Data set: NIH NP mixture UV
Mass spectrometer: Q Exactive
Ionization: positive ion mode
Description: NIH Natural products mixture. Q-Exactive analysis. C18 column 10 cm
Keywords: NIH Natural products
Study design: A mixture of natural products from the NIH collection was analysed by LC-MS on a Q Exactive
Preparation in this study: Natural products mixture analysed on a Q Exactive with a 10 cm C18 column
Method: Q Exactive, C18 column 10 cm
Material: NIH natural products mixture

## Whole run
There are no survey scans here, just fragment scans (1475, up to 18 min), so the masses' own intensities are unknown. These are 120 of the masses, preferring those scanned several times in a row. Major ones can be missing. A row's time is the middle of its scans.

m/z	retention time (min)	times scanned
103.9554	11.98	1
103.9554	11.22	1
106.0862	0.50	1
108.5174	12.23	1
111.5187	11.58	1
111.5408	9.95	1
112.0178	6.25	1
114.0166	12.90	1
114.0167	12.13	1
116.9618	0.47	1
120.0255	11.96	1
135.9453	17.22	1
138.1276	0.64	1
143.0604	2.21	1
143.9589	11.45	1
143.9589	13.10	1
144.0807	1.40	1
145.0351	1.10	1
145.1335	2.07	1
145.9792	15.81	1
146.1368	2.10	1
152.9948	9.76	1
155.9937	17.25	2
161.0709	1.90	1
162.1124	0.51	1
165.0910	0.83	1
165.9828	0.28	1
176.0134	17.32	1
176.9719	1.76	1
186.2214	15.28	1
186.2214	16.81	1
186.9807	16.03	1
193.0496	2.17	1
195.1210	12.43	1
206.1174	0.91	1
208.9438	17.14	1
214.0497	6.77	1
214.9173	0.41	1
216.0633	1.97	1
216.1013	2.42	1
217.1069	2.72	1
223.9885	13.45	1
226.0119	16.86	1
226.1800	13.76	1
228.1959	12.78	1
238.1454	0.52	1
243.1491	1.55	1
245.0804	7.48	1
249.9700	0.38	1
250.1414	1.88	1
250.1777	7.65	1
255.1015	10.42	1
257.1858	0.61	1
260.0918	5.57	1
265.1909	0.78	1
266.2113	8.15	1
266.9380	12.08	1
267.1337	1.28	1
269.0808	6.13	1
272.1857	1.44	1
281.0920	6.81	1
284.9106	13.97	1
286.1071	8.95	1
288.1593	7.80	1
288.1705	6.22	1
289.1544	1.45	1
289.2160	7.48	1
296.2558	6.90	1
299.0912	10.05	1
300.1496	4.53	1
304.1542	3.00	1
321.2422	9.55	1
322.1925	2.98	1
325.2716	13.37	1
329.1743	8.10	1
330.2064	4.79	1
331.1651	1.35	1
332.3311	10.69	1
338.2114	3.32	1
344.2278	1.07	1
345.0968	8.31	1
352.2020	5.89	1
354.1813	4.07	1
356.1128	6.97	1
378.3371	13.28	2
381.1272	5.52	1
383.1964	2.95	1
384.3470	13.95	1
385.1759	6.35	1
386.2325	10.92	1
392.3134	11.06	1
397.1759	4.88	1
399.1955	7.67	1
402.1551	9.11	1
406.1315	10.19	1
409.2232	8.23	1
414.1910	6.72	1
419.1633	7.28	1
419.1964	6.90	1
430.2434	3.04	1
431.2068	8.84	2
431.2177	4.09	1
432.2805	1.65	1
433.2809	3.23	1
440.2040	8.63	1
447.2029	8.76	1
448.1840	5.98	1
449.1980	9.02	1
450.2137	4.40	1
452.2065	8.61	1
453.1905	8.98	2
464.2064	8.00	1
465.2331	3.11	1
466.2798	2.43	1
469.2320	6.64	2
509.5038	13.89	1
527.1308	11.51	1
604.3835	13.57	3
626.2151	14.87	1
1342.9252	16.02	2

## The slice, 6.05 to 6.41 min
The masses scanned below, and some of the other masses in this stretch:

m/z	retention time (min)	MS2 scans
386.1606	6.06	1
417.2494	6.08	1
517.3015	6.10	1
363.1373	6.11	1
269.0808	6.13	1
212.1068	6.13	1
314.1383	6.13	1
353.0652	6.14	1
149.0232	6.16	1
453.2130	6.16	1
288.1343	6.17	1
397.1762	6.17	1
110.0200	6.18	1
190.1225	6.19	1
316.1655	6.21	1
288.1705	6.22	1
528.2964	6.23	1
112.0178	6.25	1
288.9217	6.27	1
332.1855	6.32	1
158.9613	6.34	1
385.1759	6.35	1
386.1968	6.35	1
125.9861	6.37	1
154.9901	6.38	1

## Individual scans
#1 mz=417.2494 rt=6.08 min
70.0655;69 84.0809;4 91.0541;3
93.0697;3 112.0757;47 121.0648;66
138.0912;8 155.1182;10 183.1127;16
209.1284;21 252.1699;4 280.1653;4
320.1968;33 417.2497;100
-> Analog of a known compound (COc1ccccc1CNC(=O)C(C)NC(=O)C1CCN(C(=O)C(N)C(C)C)CC1); mass difference -2.0157, -H2. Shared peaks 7, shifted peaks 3. Ion C22H33N4O4+, neutral C22H32N4O4. The formula is firmer than the structure.
Peaks:
  m/z 112.0757 C6H10NO+
  m/z 121.0648 C8H9O+
  m/z 138.0912 C8H12NO+
  m/z 155.1182 C8H15N2O+
  m/z 183.1127 C9H15N2O2+
  m/z 209.1284 C11H17N2O2+
  m/z 252.1699 C13H22N3O2+ (loss of C9H11NO2)
  m/z 280.1653 C14H22N3O3+ (loss of C8H11NO)
  m/z 320.1968 C17H26N3O3+ (loss of C5H7NO)
  m/z 417.2497 precursor

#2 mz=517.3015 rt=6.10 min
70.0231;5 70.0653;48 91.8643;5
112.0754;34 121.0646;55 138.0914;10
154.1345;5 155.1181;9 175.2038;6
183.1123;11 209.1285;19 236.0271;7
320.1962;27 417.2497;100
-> Level 3: C27H40N4O6 | [M+H]+ | C(C)(C)(C)OC(=O)N1CCCC1C(=O)N1CCC(C(=O)NC(C)C(=O)NCc2ccccc2OC)CC1 or isomer.
Peaks:
  m/z 112.0754 C6H10NO+
  m/z 121.0646 C8H9O+
  m/z 138.0914 C8H12NO+
  m/z 155.1181 C8H15N2O+
  m/z 183.1123 C9H15N2O2+
  m/z 209.1285 C11H17N2O2+
  m/z 320.1962 C17H26N3O3+ (loss of C10H15NO3)
  m/z 417.2497 C22H33N4O4+ (loss of C5H8O2)

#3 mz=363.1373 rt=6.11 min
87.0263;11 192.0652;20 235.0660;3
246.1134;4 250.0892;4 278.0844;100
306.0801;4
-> Level 3: C18H22N2O4S | [M+H]+ | COc1ccc2c(c1OC)C(=O)N1C2SC(C)(C)C1C(=O)NC1CC1 or isomer. Belongs to Isoindoles and derivatives.
Peaks:
  m/z 192.0652 C10H10NO3+ (loss of C8H13NOS)
  m/z 250.0892 C13H16NO2S+ (loss of C5H7NO2)
  m/z 278.0844 C14H16NO3S+ (loss of C4H7NO)

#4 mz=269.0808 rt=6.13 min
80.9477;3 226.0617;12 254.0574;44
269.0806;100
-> Ion C16H13O4+, likely [M+H]+ of C16H12O4; structure open.
Peaks:
  m/z 226.0617 C14H10O3+•
  m/z 254.0574 C15H10O4+•
  m/z 269.0806 precursor
Chance of each structure:
  Tectochrysin, COc1cc(O)c2c(=O)cc(-c3ccccc3)oc2c1 as [M+H]+, p=27%
  2-(4-hydroxy-3-methoxyphenyl)chromenylium-7-ol, COc1cc(-c2ccc3ccc(O)cc3[o+]2)ccc1O as [M]+, p=4%
  Trigraecum, COc1cc2c(=O)cc(-c3ccccc3)oc2cc1O as [M+H]+, p=3%
  not listed, p=66%

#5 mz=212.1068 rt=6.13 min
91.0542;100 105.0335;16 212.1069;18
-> Ion formula C14H14NO+; adduct and structure open. Likely class: Benzene and substituted derivatives.
Peaks:
  m/z 91.0542 C7H7+ (loss of C7H7NO)
  m/z 105.0335 C7H5O+ (loss of C7H9N)
  m/z 212.1069 precursor

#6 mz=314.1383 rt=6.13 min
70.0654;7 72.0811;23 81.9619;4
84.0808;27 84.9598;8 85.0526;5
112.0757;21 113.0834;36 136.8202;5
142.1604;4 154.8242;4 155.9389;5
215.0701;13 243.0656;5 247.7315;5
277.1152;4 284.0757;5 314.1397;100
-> Tentatively O=C(COc1ccc2c3c(c(=O)oc2c1)CCC3)N1CCCC1 (C18H19NO4, [M+H]+).
Peaks:
  m/z 70.0654 C4H8N+
  m/z 72.0811 C4H10N+
  m/z 84.0808 C5H10N+
  m/z 112.0757 C6H10NO+
  m/z 215.0701 C13H11O3+ (loss of C5H9NO)
  m/z 243.0656 C14H11O4+ (loss of C4H9N)
  m/z 314.1397 precursor
Chance of each structure for C18H19NO4 [M+H]+:
  O=C(COc1ccc2c3c(c(=O)oc2c1)CCC3)N1CCCC1, p=51%
  not listed, p=49%

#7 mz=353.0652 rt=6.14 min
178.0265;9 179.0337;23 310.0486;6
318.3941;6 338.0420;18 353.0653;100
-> [M+H]+ of C19H12O7; probably Daphnoretin, COc1cc2cc(Oc3ccc4ccc(=O)oc4c3)c(=O)oc2cc1O or a near isomer. Likely class: Coumarins and derivatives.
Peaks:
  m/z 178.0265 C9H6O4+•
  m/z 179.0337 C9H7O4+ (loss of C10H6O3)
  m/z 338.0420 C18H10O7+•
  m/z 353.0653 precursor
Chance of each structure for C19H12O7 [M+H]+:
  Daphnoretin, COc1cc2cc(Oc3ccc4ccc(=O)oc4c3)c(=O)oc2cc1O, p=38%
  3-hydroxy-7-methoxy-6-(2-oxochromen-6-yl)oxychromen-2-one, COc1cc2oc(=O)c(O)cc2cc1Oc1ccc2oc(=O)ccc2c1, p=15%
  7-hydroxy-6-methoxy-3-(2-oxochromen-6-yl)oxychromen-2-one, COc1cc2cc(Oc3ccc4oc(=O)ccc4c3)c(=O)oc2cc1O, p=13%
  6-hydroxy-7-methoxy-3-(2-oxochromen-7-yl)oxychromen-2-one, COc1cc2oc(=O)c(Oc3ccc4ccc(=O)oc4c3)cc2cc1O, p=12%
  not listed, p=22%

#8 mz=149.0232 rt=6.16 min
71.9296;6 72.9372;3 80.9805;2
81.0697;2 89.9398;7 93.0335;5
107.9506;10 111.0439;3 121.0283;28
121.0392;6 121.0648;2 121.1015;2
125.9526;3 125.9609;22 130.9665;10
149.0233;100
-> Likely inorganic or metal-containing ion.

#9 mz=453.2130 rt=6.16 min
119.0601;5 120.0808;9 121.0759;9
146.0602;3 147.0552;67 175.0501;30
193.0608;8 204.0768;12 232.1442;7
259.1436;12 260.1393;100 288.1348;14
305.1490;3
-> [M+H]+ of C24H28N4O5; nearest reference CC(C)CC(NC(=O)N1CC(=O)Nc2ccccc21)C(=O)NC(Cc1ccccc1)C(=O)O, or a close isomer. The spectrum does not separate it from CCC(C)C(NC(=O)N1CC(=O)Nc2ccccc21)C(=O)NC(Cc1ccccc1)C(=O)O. Compound class: Organic acids and derivatives / Carboxylic acids and derivatives.
Peaks:
  m/z 119.0601 C7H7N2+
  m/z 120.0808 C8H10N+
  m/z 121.0759 C7H9N2+
  m/z 146.0602 C9H8NO+
  m/z 147.0552 C8H7N2O+
  m/z 175.0501 C9H7N2O2+
  m/z 204.0768 C10H10N3O2+
  m/z 232.1442 C13H18N3O+
  m/z 259.1436 C15H19N2O2+ (loss of C9H10N2O3)
  m/z 260.1393 C14H18N3O2+ (loss of C10H11NO3)
  m/z 288.1348 C15H18N3O3+ (loss of C9H11NO2)

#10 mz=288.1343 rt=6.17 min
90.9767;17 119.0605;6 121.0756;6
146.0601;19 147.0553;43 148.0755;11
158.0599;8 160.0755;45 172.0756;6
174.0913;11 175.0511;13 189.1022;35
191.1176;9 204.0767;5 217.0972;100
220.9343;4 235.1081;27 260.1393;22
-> Ion formula C15H18N3O3+; adduct and structure open.
Peaks:
  m/z 119.0605 C7H7N2+ (loss of C8H11NO3)
  m/z 121.0756 C7H9N2+ (loss of C8H9NO3)
  m/z 146.0601 C9H8NO+ (loss of C6H10N2O2)
  m/z 147.0553 C8H7N2O+ (loss of C7H11NO2)
  m/z 148.0755 C9H10NO+ (loss of C6H8N2O2)
  m/z 158.0599 C10H8NO+ (loss of C5H10N2O2)
  m/z 160.0755 C10H10NO+ (loss of C5H8N2O2)
  m/z 172.0756 C11H10NO+ (loss of C4H8N2O2)
  m/z 174.0913 C11H12NO+ (loss of C4H6N2O2)
  m/z 175.0511 C9H7N2O2+ (loss of C6H11NO)
  m/z 189.1022 C11H13N2O+ (loss of C4H5NO2)
  m/z 191.1176 C11H15N2O+ (loss of C4H3NO2)
  m/z 204.0767 C10H10N3O2+ (loss of C5H8O)
  m/z 217.0972 C12H13N2O2+ (loss of C3H5NO)
  m/z 235.1081 C12H15N2O3+ (loss of C3H3N)
  m/z 260.1393 C14H18N3O2+ (loss of CO)

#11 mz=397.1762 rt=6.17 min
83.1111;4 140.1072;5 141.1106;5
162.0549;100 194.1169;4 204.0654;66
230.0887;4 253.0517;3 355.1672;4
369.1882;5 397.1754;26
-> Ion C22H25N2O5+, likely [M+H]+ of C22H24N2O5; structure open. Likely class: Benzoxazines.
Peaks:
  m/z 140.1072 C8H14NO+
  m/z 162.0549 C9H8NO2+
  m/z 194.1169 C11H16NO2+
  m/z 204.0654 C11H10NO3+ (loss of C11H15NO2)
  m/z 397.1754 precursor

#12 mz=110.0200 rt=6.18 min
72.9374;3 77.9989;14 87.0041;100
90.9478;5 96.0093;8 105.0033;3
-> Likely inorganic or metal-containing ion.

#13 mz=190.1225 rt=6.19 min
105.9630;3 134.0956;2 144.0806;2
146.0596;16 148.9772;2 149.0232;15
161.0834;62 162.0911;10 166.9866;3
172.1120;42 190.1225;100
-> Ion C12H16NO+, likely [M+H]+ of C12H15NO; structure open.
Peaks:
  m/z 146.0596 C9H8NO+ (loss of C3H8)
  m/z 161.0834 C10H11NO+•
  m/z 162.0911 C10H12NO+ (loss of C2H4)
  m/z 172.1120 C12H14N+ (loss of H2O)
  m/z 190.1225 precursor
Chance of each structure for C12H15NO [M+H]+:
  3,3-diethyl-2,3-dihydro-1H-indol-2-one, CCC1(CC)C(=O)Nc2ccccc21, p=17%
  not listed, p=83%

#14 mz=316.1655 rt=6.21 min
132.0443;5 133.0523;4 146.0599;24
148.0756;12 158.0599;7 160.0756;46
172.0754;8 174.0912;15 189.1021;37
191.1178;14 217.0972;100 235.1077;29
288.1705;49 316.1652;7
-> Tentatively CC(C)C(NC(=O)N1CC2CC(C1)c1cccc(=O)n1C2)C(=O)O or a related isomer (C17H23N3O4, [M+H-H2O]+). Likely class: Lupin alkaloids.
Peaks:
  m/z 132.0443 C8H6NO+ (loss of C9H16N2O2)
  m/z 146.0599 C9H8NO+ (loss of C8H14N2O2)
  m/z 148.0756 C9H10NO+ (loss of C8H12N2O2)
  m/z 158.0599 C10H8NO+ (loss of C7H14N2O2)
  m/z 160.0756 C10H10NO+ (loss of C7H12N2O2)
  m/z 172.0754 C11H10NO+ (loss of C6H12N2O2)
  m/z 174.0912 C11H12NO+ (loss of C6H10N2O2)
  m/z 189.1021 C11H13N2O+ (loss of C6H9NO2)
  m/z 191.1178 C11H15N2O+ (loss of C6H7NO2)
  m/z 217.0972 C12H13N2O2+ (loss of C5H9NO)
  m/z 235.1077 C12H15N2O3+ (loss of C5H7N)
  m/z 288.1705 C16H22N3O2+ (loss of CO)
  m/z 316.1652 precursor
Chance of each structure for C17H23N3O4 [M+H-H2O]+:
  CC(C)C(NC(=O)N1CC2CC(C1)c1cccc(=O)n1C2)C(=O)O, p=46%
  not listed, p=54%

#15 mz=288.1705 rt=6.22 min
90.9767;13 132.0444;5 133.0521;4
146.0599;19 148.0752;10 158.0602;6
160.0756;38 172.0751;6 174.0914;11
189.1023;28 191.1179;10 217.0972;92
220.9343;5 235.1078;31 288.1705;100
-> Ion formula C16H22N3O2+; adduct and structure open. Likely class: Lupin alkaloids.
Peaks:
  m/z 132.0444 C8H6NO+ (loss of C8H16N2O)
  m/z 146.0599 C9H8NO+ (loss of C7H14N2O)
  m/z 148.0752 C9H10NO+ (loss of C7H12N2O)
  m/z 158.0602 C10H8NO+ (loss of C6H14N2O)
  m/z 160.0756 C10H10NO+ (loss of C6H12N2O)
  m/z 172.0751 C11H10NO+ (loss of C5H12N2O)
  m/z 174.0914 C11H12NO+ (loss of C5H10N2O)
  m/z 189.1023 C11H13N2O+ (loss of C5H9NO)
  m/z 191.1179 C11H15N2O+ (loss of C5H7NO)
  m/z 217.0972 C12H13N2O2+ (loss of C4H9N)
  m/z 288.1705 precursor

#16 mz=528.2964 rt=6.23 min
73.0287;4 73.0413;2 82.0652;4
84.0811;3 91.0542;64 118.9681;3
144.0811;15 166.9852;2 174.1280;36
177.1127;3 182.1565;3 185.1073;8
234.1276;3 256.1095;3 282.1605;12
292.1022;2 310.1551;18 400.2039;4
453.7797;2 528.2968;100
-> [M+H]+ of C31H37N5O3; probably CC(C)C(C(=O)NC1CCN(Cc2ccccc2)CC1)N1C(=O)N2CCc3c([nH]c4ccccc34)C2(C)C1=O or a near isomer. Likely class: Carboxylic acids and derivatives.
Peaks:
  m/z 73.0287 C3H5O2+
  m/z 82.0652 C5H8N+
  m/z 84.0811 C5H10N+
  m/z 91.0542 C7H7+
  m/z 144.0811 C10H10N+
  m/z 174.1280 C12H16N+
  m/z 185.1073 C12H13N2+
  m/z 234.1276 C17H16N+
  m/z 282.1605 C17H20N3O+
  m/z 310.1551 C18H20N3O2+
  m/z 528.2968 precursor

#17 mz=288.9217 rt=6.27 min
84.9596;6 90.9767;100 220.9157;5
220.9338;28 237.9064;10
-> Likely inorganic or metal-containing ion.

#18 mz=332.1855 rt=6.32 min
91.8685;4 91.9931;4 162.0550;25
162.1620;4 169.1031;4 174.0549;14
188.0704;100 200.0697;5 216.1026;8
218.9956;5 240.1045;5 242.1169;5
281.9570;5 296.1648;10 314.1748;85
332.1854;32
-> Ion formula C19H26NO4+; adduct and structure open. Likely class: Quinolines and derivatives.
Peaks:
  m/z 162.0550 C9H8NO2+ (loss of C10H18O2)
  m/z 174.0549 C10H8NO2+ (loss of C9H18O2)
  m/z 188.0704 C11H10NO2+ (loss of C8H16O2)
  m/z 200.0697 C12H10NO2+ (loss of C7H16O2)
  m/z 216.1026 C13H14NO2+ (loss of C6H12O2)
  m/z 242.1169 C15H16NO2+ (loss of C4H10O2)
  m/z 296.1648 C19H22NO2+ (loss of 2 H2O)
  m/z 314.1748 C19H24NO3+ (loss of H2O)
  m/z 332.1854 precursor

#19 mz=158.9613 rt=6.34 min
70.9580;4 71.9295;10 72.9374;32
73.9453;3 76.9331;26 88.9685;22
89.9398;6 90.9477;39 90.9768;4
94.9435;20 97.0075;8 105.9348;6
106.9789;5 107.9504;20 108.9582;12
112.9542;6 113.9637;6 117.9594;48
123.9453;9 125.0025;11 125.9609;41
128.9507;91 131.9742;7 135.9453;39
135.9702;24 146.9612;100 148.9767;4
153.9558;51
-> Likely salt cluster ion.

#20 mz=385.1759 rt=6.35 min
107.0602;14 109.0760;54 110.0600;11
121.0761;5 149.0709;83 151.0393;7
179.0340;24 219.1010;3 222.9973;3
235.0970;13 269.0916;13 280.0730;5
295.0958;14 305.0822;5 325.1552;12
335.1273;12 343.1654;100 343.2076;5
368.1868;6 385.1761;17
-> Ion C21H25N2O5+, likely [M+H]+ of C21H24N2O5; structure open.
Peaks:
  m/z 107.0602 C6H7N2+
  m/z 109.0760 C6H9N2+
  m/z 110.0600 C6H8NO+
  m/z 121.0761 C7H9N2+
  m/z 149.0709 C8H9N2O+
  m/z 151.0393 C8H7O3+
  m/z 179.0340 C9H7O4+
  m/z 235.0970 C13H15O4+ (loss of C8H10N2O)
  m/z 269.0916 C15H13N2O3+ (loss of C6H12O2)
  m/z 295.0958 C18H15O4+ (loss of C3H10N2O)
  m/z 325.1552 C19H21N2O3+ (loss of C2H4O2)
  m/z 343.1654 C19H23N2O4+ (loss of C2H2O)
  m/z 385.1761 precursor

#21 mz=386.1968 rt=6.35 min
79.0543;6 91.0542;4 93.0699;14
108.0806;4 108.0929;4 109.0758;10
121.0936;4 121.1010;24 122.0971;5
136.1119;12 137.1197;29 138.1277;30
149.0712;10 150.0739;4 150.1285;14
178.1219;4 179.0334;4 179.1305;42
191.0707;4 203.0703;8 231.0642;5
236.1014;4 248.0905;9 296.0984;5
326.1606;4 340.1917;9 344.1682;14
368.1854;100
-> [M+H]+ of C22H27NO5; probably Cc1c(C)c2ccc(OCC(=O)N3CCC4(O)CCCCC4C3)cc2oc1=O or a near isomer. Likely class: Coumarins and derivatives.
Peaks:
  m/z 79.0543 C6H7+
  m/z 93.0699 C7H9+
  m/z 108.0806 C7H10N+
  m/z 121.1010 C9H13+
  m/z 122.0971 C8H12N+
  m/z 136.1119 C9H14N+
  m/z 138.1277 C9H16N+
  m/z 150.1285 C10H16N+
  m/z 178.1219 C11H16NO+
  m/z 179.1305 C11H17NO+•
  m/z 203.0703 C12H11O3+ (loss of C10H17NO2)
  m/z 231.0642 C13H11O4+ (loss of C9H17NO)
  m/z 368.1854 C22H26NO4+ (loss of H2O)

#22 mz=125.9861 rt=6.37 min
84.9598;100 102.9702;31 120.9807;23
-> Reads as calcium adduct ion (CaC3H4NO2+).

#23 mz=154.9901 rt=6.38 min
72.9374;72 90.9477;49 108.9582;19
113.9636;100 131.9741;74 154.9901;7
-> Likely inorganic or metal-containing ion.

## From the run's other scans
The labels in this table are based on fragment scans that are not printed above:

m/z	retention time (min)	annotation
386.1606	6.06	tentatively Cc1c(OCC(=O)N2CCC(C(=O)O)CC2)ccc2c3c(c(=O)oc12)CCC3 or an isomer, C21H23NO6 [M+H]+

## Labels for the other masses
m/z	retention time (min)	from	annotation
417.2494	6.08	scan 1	C22H33N4O4+
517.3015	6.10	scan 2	tentatively COc1ccccc1CNC(=O)C(C)NC(=O)C1CCN(C(=O)C2CCCN2C(=O)OC(C)(C)C)CC1 or an isomer, C27H40N4O6 [M+H]+
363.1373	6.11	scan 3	tentatively COc1ccc2c(c1OC)C(=O)N1C2SC(C)(C)C1C(=O)NC1CC1 or an isomer, C18H22N2O4S [M+H]+
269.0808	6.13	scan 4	probably C16H12O4 [M+H]+
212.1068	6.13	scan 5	C14H14NO+
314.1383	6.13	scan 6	tentatively O=C(COc1ccc2c3c(c(=O)oc2c1)CCC3)N1CCCC1, C18H19NO4 [M+H]+
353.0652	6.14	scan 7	likely Daphnoretin or an isomer, C19H12O7 [M+H]+
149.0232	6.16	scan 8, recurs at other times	probably an inorganic or metal-containing ion (perhaps background, or a peak's tail)
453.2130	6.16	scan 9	tentatively CC(C)CC(NC(=O)N1CC(=O)Nc2ccccc21)C(=O)NC(Cc1ccccc1)C(=O)O or an isomer, C24H28N4O5 [M+H]+
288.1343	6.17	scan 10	C15H18N3O3+
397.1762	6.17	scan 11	probably C22H24N2O5 [M+H]+
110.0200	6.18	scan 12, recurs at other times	probably an inorganic or metal-containing ion (perhaps background, or a peak's tail)
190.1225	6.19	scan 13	probably C12H15NO [M+H]+
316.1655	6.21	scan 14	tentatively CC(C)C(NC(=O)N1CC2CC(C1)c1cccc(=O)n1C2)C(=O)O or an isomer, C17H23N3O4 [M+H-H2O]+
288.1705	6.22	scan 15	C16H22N3O2+
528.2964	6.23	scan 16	likely CC(C)C(C(=O)NC1CCN(Cc2ccccc2)CC1)N1C(=O)N2CCc3c([nH]c4ccccc34)C2(C)C1=O or an isomer, C31H37N5O3 [M+H]+
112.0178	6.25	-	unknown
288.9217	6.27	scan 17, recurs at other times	probably an inorganic or metal-containing ion (perhaps background, or a peak's tail)
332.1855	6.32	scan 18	C19H26NO4+
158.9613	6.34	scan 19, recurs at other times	probably a salt cluster ion (perhaps background, or a peak's tail)
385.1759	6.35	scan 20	probably C21H24N2O5 [M+H]+
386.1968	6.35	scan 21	likely Cc1c(C)c2ccc(OCC(=O)N3CCC4(O)CCCCC4C3)cc2oc1=O or an isomer, C22H27NO5 [M+H]+
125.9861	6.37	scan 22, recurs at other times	probably a calcium adduct ion (perhaps background, or a peak's tail)
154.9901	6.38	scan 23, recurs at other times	probably an inorganic or metal-containing ion (perhaps background, or a peak's tail)